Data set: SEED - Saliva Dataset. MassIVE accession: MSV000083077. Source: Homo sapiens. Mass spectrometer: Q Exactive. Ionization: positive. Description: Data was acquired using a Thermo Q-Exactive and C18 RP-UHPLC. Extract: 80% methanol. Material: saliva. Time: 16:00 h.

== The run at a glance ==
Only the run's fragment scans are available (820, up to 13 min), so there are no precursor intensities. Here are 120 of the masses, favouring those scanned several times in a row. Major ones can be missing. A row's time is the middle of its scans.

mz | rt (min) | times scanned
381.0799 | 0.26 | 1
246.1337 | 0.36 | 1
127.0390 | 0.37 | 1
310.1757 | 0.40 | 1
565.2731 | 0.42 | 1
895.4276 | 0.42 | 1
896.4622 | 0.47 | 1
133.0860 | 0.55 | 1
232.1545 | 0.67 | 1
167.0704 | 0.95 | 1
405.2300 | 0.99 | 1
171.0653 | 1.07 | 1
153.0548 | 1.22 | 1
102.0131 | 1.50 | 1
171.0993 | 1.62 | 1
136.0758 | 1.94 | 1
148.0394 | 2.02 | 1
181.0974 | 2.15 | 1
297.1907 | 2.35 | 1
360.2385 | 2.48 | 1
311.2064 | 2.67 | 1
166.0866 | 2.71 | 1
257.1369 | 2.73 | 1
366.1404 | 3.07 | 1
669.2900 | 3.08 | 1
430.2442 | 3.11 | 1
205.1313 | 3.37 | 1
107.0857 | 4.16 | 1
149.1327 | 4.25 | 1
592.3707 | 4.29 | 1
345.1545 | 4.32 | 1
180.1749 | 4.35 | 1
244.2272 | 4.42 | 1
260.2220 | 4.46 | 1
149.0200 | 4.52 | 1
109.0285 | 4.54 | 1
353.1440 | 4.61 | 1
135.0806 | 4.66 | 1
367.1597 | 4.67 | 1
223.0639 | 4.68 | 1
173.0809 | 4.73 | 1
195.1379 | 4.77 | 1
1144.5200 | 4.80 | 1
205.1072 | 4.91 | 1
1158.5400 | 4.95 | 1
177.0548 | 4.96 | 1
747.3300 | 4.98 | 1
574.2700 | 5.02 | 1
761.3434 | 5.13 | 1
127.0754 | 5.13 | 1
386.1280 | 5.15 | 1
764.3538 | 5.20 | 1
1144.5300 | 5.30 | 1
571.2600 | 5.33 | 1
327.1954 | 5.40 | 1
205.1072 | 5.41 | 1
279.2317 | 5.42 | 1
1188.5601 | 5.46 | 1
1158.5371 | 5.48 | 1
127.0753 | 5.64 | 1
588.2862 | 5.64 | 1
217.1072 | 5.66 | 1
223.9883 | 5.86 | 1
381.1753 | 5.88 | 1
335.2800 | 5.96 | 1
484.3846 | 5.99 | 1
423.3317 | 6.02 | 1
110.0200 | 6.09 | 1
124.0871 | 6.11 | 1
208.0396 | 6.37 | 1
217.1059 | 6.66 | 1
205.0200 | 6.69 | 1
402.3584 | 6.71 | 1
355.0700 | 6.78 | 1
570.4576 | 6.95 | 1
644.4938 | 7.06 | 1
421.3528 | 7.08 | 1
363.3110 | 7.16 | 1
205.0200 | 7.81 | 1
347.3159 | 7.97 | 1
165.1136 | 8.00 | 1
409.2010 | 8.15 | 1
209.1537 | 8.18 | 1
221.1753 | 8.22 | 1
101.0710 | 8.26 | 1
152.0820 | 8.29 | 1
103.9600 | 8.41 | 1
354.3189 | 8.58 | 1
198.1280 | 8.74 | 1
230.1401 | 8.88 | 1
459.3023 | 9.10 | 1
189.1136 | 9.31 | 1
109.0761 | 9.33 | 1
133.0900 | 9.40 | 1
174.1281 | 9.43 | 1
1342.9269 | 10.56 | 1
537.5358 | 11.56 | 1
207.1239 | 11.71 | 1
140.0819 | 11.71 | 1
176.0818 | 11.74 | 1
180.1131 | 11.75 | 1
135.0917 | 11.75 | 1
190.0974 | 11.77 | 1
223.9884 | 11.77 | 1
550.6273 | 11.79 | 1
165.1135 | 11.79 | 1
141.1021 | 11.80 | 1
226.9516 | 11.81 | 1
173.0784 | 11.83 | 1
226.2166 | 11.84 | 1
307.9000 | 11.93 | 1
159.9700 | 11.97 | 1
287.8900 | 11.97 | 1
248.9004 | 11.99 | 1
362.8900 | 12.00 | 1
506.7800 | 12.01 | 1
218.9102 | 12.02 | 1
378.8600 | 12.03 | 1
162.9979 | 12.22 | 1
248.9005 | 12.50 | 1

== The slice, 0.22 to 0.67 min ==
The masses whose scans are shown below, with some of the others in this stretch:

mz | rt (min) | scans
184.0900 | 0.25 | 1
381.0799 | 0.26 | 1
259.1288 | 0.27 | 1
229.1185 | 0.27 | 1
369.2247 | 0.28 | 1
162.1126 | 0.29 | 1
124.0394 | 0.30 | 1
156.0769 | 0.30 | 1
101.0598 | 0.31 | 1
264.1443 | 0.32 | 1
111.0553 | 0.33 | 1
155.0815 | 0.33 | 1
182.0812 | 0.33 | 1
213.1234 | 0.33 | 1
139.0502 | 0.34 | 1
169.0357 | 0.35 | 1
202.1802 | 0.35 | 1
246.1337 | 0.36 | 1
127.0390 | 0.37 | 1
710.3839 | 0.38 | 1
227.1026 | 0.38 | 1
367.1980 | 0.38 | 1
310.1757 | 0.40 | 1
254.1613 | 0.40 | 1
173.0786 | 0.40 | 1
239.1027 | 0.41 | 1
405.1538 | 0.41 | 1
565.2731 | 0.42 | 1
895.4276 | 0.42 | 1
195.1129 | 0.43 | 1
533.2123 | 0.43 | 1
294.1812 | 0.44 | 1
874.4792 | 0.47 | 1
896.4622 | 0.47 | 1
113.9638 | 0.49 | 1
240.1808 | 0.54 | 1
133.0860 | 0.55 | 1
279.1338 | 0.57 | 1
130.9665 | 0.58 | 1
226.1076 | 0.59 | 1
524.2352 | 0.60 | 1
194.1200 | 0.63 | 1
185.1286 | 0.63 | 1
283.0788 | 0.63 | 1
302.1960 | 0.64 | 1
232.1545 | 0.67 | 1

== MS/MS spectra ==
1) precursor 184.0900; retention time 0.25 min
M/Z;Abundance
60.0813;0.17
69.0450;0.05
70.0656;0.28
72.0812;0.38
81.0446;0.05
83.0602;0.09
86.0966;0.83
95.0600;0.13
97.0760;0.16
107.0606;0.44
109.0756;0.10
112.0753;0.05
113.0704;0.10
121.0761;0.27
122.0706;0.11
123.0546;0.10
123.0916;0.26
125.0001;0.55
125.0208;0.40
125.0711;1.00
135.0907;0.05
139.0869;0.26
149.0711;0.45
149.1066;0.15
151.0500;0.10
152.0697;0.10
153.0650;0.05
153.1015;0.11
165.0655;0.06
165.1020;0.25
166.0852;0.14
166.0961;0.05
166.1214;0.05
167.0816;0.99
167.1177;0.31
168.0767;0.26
Small ions: 123.0916 C7H11N2+, 121.0761 C7H9N2+, 109.0756 C6H9N2+, 107.0606 C6H7N2+, 97.0760 C5H9N2+, 95.0600 C5H7N2+, 83.0602 C4H7N2+, 81.0446 C4H5N2+, 72.0812 C4H10N+, 70.0656 C4H8N+. Often a marker: 70.0656 (proline immonium); isomers are possible.

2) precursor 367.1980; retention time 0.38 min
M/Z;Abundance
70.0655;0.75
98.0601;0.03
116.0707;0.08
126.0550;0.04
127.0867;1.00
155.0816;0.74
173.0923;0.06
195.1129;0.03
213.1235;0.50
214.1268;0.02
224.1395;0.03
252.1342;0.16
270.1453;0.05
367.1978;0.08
Tentatively NCC(=O)N1CCCC1C(=O)N1CCCC1C(=O)N1CCCC1C(=O)O or a related isomer (C17H26N4O5, [M+H]+). Estimated probability 0.65. Likely class: Polypeptides.
Fragment ions: m/z 367.1978 C17H27N4O5+ (precursor); m/z 270.1453 C12H20N3O4+ (C5H7NO lost); m/z 252.1342 C12H18N3O3+; m/z 213.1235 C10H17N2O3+; m/z 173.0923 C7H13N2O3+; m/z 155.0816 C7H11N2O2+; m/z 127.0867 C6H11N2O+; m/z 126.0550 C6H8NO2+; m/z 116.0707 C5H10NO2+; m/z 70.0655 C4H8N+

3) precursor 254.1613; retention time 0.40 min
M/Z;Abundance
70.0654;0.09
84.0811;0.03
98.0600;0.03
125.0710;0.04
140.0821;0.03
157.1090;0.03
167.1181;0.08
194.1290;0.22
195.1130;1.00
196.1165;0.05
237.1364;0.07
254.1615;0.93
Tentatively Verpacamide A, NC(N)=NCCCC1NC(=O)C2CCCN2C1=O or a related isomer (C11H19N5O2, [M+H]+). Estimated probability 0.60. Likely class: Carboxylic acids and derivatives.
Fragment ions: m/z 254.1615 C11H20N5O2+ (precursor); m/z 195.1130 C10H15N2O2+ (CH5N3 lost); m/z 194.1290 C10H16N3O+ (CH4N2O lost); m/z 167.1181 C9H15N2O+ (C2H5N3O lost); m/z 125.0710 C6H9N2O+; m/z 70.0654 C4H8N+

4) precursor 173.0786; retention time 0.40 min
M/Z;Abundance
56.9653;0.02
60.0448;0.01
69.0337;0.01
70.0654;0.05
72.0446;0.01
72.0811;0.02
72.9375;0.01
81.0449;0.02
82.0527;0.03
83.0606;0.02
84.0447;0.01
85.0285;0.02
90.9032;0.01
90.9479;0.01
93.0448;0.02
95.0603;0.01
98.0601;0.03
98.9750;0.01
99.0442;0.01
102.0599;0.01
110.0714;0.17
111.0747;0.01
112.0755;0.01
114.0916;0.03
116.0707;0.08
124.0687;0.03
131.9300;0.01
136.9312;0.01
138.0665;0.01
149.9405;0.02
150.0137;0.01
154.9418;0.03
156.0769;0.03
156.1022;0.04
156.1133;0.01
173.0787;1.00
Small ions: 156.0769 C6H10N3O2+, 116.0707 C5H10NO2+, 110.0714 C5H8N3+, 99.0442 C5H7O2+, 98.0601 C5H8NO+, 95.0603 C5H7N2+, 93.0448 C5H5N2+, 83.0606 C4H7N2+, 81.0449 C4H5N2+, 70.0654 C4H8N+. Often a marker: 110.0714 (histidine immonium), 70.0654 (proline immonium); isomers are possible.

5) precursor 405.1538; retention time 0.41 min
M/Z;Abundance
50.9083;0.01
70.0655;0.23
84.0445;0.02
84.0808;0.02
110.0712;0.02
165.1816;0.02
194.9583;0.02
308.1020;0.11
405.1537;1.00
Comes out with scan 2, and the two masses fit one molecule, C17H26N4O5, as [M+H]+ there and [M+K]+ here. Tentatively NCC(=O)N1CCCC1C(=O)N1CCCC1C(=O)N1CCCC1C(=O)O or a related isomer (C17H26N4O5, [M+K]+). Estimated probability 0.57. Likely class: Polypeptides. Another ion of the same compound would help confirm this.
Fragment ions: m/z 405.1537 C17H26KN4O5+ (precursor); m/z 308.1020 C12H19KN3O4+ (C5H7NO lost); m/z 110.0712 C5H8N3+; m/z 84.0808 C5H10N+; m/z 84.0445 C4H6NO+; m/z 70.0655 C4H8N+

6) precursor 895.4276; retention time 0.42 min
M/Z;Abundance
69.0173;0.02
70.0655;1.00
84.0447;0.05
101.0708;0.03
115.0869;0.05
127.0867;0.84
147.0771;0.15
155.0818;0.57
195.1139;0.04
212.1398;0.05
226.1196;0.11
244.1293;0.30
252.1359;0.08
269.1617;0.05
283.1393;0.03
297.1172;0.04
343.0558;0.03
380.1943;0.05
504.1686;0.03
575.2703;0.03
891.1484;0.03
Best ion formula, uncertain: C37H59N12O14+. Estimated probability 0.62.
Fragment ions: m/z 269.1617 C12H21N4O3+; m/z 244.1293 C10H18N3O4+; m/z 226.1196 C10H16N3O3+; m/z 212.1398 C10H18N3O2+; m/z 195.1139 C10H15N2O2+; m/z 155.0818 C7H11N2O2+; m/z 147.0771 C5H11N2O3+; m/z 127.0867 C6H11N2O+; m/z 115.0869 C5H11N2O+; m/z 84.0447 C4H6NO+; m/z 70.0655 C4H8N+

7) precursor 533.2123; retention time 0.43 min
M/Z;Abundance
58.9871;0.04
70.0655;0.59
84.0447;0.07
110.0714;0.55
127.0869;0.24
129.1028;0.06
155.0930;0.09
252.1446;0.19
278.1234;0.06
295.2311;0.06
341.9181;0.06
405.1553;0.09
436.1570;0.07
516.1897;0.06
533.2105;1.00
Best ion formula, uncertain: C25H30N6NaO6+. A better scan would help confirm this. Estimated probability 0.75.
Fragment ions: m/z 533.2105 C25H30N6NaO6+ (precursor); m/z 278.1234 C10H17N5NaO3+; m/z 252.1446 C10H22NO6+; m/z 155.0930 C6H11N4O+; m/z 129.1028 C6H13N2O+; m/z 127.0869 C6H11N2O+; m/z 110.0714 C5H8N3+; m/z 84.0447 C4H6NO+; m/z 70.0655 C4H8N+

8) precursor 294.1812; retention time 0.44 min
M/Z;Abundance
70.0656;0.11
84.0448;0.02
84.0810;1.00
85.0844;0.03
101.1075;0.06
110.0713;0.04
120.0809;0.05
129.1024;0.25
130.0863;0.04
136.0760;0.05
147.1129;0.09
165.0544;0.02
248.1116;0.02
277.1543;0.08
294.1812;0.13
Tentatively Lysylphenylalanine, NCCCCC(N)C(=O)NC(Cc1ccccc1)C(=O)O or a related isomer (C15H23N3O3, [M+H]+). Estimated probability 0.58. Likely class: Carboxylic acids and derivatives.
Fragment ions: m/z 294.1812 C15H24N3O3+ (precursor); m/z 277.1543 C15H21N2O3+ (NH3 lost); m/z 147.1129 C6H15N2O2+; m/z 136.0760 C8H10NO+; m/z 129.1024 C6H13N2O+; m/z 120.0809 C8H10N+; m/z 110.0713 C5H8N3+; m/z 101.1075 C5H13N2+; m/z 84.0810 C5H10N+; m/z 70.0656 C4H8N+

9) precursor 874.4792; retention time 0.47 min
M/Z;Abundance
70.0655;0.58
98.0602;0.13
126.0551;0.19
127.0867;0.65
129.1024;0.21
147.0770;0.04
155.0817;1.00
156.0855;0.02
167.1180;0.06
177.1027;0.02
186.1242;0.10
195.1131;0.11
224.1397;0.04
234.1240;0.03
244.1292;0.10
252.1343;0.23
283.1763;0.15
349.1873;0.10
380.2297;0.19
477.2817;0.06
Likely formula C40H63N11O11 ([M+H]+, ion C40H64N11O11+). Estimated probability 0.86.
Fragment ions: m/z 252.1343 C12H18N3O3+; m/z 244.1292 C10H18N3O4+; m/z 224.1397 C11H18N3O2+; m/z 195.1131 C10H15N2O2+; m/z 186.1242 C8H16N3O2+; m/z 167.1180 C9H15N2O+; m/z 155.0817 C7H11N2O2+; m/z 129.1024 C6H13N2O+; m/z 127.0867 C6H11N2O+; m/z 126.0551 C6H8NO2+; m/z 98.0602 C5H8NO+; m/z 70.0655 C4H8N+
Candidates for C40H63N11O11 [M+H]+, with the chance of each: NCCCCC(NC(=O)CNC(=O)C1CCCN1C(=O)C1CCCN1C(=O)C1CCCN1C(=O)C1CCCN1C(=O)CN)C(=O)N1CCCC1C(=O)NC(CCC(N)=O)C(=O)O (in silico), p=0.14; none of these, p=0.86

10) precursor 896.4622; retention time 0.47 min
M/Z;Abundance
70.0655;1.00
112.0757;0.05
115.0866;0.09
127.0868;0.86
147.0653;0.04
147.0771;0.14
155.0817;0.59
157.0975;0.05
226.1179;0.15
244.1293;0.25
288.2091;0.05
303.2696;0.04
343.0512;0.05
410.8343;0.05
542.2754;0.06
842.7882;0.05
Elutes with scan 9, and together they fit one molecule, C40H63N11O11, as [M+H]+ there and [M+Na]+ here. That would make the ion C40H63N11NaO11+.
Fragment ions: m/z 303.2696 C21H35O+; m/z 157.0975 C7H13N2O2+; m/z 155.0817 C7H11N2O2+; m/z 147.0771 C5H11N2O3+; m/z 127.0868 C6H11N2O+; m/z 115.0866 C5H11N2O+; m/z 112.0757 C6H10NO+; m/z 70.0655 C4H8N+

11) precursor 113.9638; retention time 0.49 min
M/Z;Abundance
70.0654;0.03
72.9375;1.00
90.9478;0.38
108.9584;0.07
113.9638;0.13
Probably not a sample metabolite as such: iron adduct ion, FeC2H4NO+. Estimated probability 0.97.

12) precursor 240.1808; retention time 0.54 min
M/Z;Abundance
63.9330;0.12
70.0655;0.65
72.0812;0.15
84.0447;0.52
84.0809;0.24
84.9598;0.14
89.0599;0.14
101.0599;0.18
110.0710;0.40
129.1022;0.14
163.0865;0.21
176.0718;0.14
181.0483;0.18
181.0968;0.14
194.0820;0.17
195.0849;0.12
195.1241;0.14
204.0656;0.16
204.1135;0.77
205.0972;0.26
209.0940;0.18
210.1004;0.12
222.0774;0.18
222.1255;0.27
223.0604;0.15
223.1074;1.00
Ion formula C10H26NO5+; adduct and structure open. A better scan would help confirm this.

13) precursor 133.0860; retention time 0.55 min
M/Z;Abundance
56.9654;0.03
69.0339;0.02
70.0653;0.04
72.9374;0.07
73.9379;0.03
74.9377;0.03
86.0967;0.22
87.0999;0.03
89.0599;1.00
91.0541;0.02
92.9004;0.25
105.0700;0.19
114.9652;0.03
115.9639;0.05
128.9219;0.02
Small ions: 89.0599 C4H9O2+. Often a marker: 89.0599 (polyethylene glycol unit); isomers are possible.

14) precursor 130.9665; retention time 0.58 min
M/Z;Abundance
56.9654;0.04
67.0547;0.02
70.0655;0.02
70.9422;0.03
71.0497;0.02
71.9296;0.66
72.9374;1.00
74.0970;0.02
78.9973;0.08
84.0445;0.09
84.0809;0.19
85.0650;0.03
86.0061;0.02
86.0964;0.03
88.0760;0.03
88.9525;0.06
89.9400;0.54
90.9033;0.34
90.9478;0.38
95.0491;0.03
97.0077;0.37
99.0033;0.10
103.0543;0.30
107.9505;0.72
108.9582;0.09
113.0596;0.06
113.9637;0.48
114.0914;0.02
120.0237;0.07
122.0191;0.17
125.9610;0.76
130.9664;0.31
Probably not a sample metabolite as such: iron adduct ion, FeC2H5NO2+. Estimated probability 0.97.

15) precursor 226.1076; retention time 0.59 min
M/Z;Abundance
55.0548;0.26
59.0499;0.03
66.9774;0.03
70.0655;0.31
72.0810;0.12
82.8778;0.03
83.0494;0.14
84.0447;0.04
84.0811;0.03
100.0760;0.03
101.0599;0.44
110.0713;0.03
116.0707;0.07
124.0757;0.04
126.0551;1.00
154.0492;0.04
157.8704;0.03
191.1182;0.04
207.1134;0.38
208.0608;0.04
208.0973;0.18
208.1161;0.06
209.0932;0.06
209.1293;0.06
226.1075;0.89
Likely formula C11H15NO4 ([M+H]+, ion C11H16NO4+). Estimated probability 0.85.
Fragment ions: m/z 226.1075 C11H16NO4+ (precursor); m/z 208.0973 C11H14NO3+ (H2O lost); m/z 126.0551 C6H8NO2+; m/z 116.0707 C5H10NO2+; m/z 101.0599 C5H9O2+; m/z 83.0494 C5H7O+; m/z 72.0810 C4H10N+; m/z 70.0655 C4H8N+; m/z 55.0548 C4H7+
Candidates for C11H15NO4 [M+H]+, with the chance of each: 5-(3-hydroxy-2-methyl-4-oxo-1-pyridinyl)pentanoic acid, Cc1c(O)c(=O)ccn1CCCCC(=O)O, p=0.09; Cc1cc(O)cc(=O)n1CCCCC(=O)O (in silico), p=0.05; none of these, p=0.86

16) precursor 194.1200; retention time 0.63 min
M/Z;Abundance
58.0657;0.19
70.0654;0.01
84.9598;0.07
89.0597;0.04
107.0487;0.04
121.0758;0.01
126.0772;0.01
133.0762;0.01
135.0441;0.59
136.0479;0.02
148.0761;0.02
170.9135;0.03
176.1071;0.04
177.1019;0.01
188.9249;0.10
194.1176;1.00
Likely formula C11H15NO2 ([M+H]+, ion C11H16NO2+). Estimated probability 0.88.
Fragment ions: m/z 194.1176 C11H16NO2+ (precursor); m/z 176.1071 C11H14NO+ (H2O lost); m/z 135.0441 C8H7O2+ (C3H9N lost); m/z 107.0487 C7H7O+ (C4H9NO lost); m/z 58.0657 C3H8N+
Candidates for C11H15NO2 [M+H]+, with the chance of each: Butyl 4-aminobenzoate, CCCCOC(=O)c1ccc(N)cc1, p=0.29; pentyl pyridine-4-carboxylate, CCCCCOC(=O)c1ccncc1, p=0.07; none of these, p=0.64

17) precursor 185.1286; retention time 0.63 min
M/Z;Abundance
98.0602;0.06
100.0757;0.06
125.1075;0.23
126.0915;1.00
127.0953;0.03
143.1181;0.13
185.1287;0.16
Likely formula C9H16N2O2 ([M+H]+, ion C9H17N2O2+). Estimated probability 0.87.
Fragment ions: m/z 185.1287 C9H17N2O2+ (precursor); m/z 143.1181 C7H15N2O+ (C2H2O lost); m/z 126.0915 C7H12NO+ (C2H5NO lost); m/z 125.1075 C7H13N2+ (C2H4O2 lost); m/z 100.0757 C5H10NO+ (C4H7NO lost); m/z 98.0602 C5H8NO+ (C4H9NO lost)
Candidates for C9H16N2O2 [M+H]+, with the chance of each: N-[3-(2-oxopyrrolidin-1-yl)propyl]acetamide, CC(=O)NCCCN1CCCC1=O, p=0.44; none of these, p=0.56

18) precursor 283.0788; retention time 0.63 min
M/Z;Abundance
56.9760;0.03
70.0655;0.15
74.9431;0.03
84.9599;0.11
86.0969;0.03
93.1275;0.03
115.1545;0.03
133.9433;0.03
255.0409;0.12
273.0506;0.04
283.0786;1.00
Small ions: 70.0655 C4H8N+. Often a marker: 70.0655 (proline immonium); isomers are possible.

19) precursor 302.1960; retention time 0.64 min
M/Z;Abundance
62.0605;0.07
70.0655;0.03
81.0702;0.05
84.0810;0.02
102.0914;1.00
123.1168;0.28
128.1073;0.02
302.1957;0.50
[M+H]+ of C15H27NO5; best candidate, uncertain: CC1(C)CC(OC(=O)CCC(=O)O)CC(C)(C)N1CCO. Estimated probability 0.65.
Fragment ions: m/z 302.1957 C15H28NO5+ (precursor); m/z 123.1168 C9H15+; m/z 102.0914 C5H12NO+; m/z 81.0702 C6H9+; m/z 62.0605 C2H8NO+
Candidates for C15H27NO5 [M+H]+, with the chance of each: CC1(C)CC(OC(=O)CCC(=O)O)CC(C)(C)N1CCO, p=0.65; CC1(C)CC(O)CC(C)(C)N1CCOC(=O)CCC(=O)O, p=0.05; CCON1C(C)(C)CC(OC(=O)CCC(=O)O)CC1(C)C, p=0.04; CC(O)N1C(C)(C)CC(OC(=O)CCC(=O)O)CC1(C)C, p=0.03; none of these, p=0.23

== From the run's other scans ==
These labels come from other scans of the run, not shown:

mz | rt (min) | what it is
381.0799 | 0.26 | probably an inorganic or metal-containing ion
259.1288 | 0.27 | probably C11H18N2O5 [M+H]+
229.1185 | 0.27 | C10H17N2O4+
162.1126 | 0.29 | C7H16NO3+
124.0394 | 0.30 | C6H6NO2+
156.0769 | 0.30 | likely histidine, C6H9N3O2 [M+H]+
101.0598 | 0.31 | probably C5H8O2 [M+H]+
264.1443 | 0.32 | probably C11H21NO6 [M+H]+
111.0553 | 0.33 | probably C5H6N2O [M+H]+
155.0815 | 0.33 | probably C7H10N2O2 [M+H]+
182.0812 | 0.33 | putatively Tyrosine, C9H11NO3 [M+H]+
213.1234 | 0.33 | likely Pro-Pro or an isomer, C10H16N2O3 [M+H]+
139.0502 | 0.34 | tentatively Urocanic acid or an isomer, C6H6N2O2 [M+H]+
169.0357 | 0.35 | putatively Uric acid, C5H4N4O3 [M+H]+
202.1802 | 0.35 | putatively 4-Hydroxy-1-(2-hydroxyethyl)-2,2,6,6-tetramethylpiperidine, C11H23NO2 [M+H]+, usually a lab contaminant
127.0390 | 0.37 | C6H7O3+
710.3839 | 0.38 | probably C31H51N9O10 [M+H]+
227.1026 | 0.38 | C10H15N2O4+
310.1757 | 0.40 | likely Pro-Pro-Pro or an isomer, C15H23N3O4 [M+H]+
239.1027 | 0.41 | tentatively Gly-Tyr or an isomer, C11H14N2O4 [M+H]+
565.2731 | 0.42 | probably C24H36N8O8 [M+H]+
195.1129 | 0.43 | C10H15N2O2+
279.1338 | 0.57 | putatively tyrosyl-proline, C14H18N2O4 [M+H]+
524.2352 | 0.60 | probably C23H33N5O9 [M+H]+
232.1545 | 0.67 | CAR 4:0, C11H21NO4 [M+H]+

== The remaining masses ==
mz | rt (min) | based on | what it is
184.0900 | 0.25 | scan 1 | unknown
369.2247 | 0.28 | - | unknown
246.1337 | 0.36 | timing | probably [M+H-H2O]+ of the molecule that gives 264.1443 (C11H21NO6)
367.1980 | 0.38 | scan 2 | tentatively NCC(=O)N1CCCC1C(=O)N1CCCC1C(=O)N1CCCC1C(=O)O or an isomer, C17H26N4O5 [M+H]+
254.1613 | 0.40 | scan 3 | tentatively Verpacamide A or an isomer, C11H19N5O2 [M+H]+
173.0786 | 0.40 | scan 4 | unknown
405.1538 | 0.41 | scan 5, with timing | probably [M+K]+ of the molecule that gives 367.1980 (tentatively NCC(=O)N1CCCC1C(=O)N1CCCC1C(=O)N1CCCC1C(=O)O or an isomer)
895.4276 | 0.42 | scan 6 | tentatively C37H59N12O14+
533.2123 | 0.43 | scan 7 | tentatively C25H30N6NaO6+
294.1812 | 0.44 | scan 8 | tentatively Lysylphenylalanine or an isomer, C15H23N3O3 [M+H]+
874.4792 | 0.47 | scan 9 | probably C40H63N11O11 [M+H]+
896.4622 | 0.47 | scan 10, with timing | probably [M+Na]+ of the molecule that gives 874.4792 (C40H63N11O11)
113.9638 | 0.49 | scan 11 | probably an iron adduct ion
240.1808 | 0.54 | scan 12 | probably C10H26NO5+
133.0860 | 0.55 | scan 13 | unknown
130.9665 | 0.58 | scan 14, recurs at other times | probably an iron adduct ion (perhaps background, or a peak's tail)
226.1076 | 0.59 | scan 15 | probably C11H15NO4 [M+H]+
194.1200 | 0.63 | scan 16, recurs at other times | probably C11H15NO2 [M+H]+ (perhaps background, or a peak's tail)
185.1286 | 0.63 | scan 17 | probably C9H16N2O2 [M+H]+
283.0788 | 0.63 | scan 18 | unknown
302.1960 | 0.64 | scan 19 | tentatively CC1(C)CC(OC(=O)CCC(=O)O)CC(C)(C)N1CCO, C15H27NO5 [M+H]+, usually a lab contaminant

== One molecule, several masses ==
- At 0.32 min, 2 masses probably come from one molecule, C11H21NO6: 264.1443 [M+H]+ and 246.1337 [M+H-H2O]+.
- At 0.38 min, 2 masses probably come from one molecule, tentatively NCC(=O)N1CCCC1C(=O)N1CCCC1C(=O)N1CCCC1C(=O)O or an isomer (C17H26N4O5): 367.1980 [M+H]+ and 405.1538 [M+K]+.
- At 0.47 min, 2 masses probably come from one molecule, C40H63N11O11: 874.4792 [M+H]+ and 896.4622 [M+Na]+.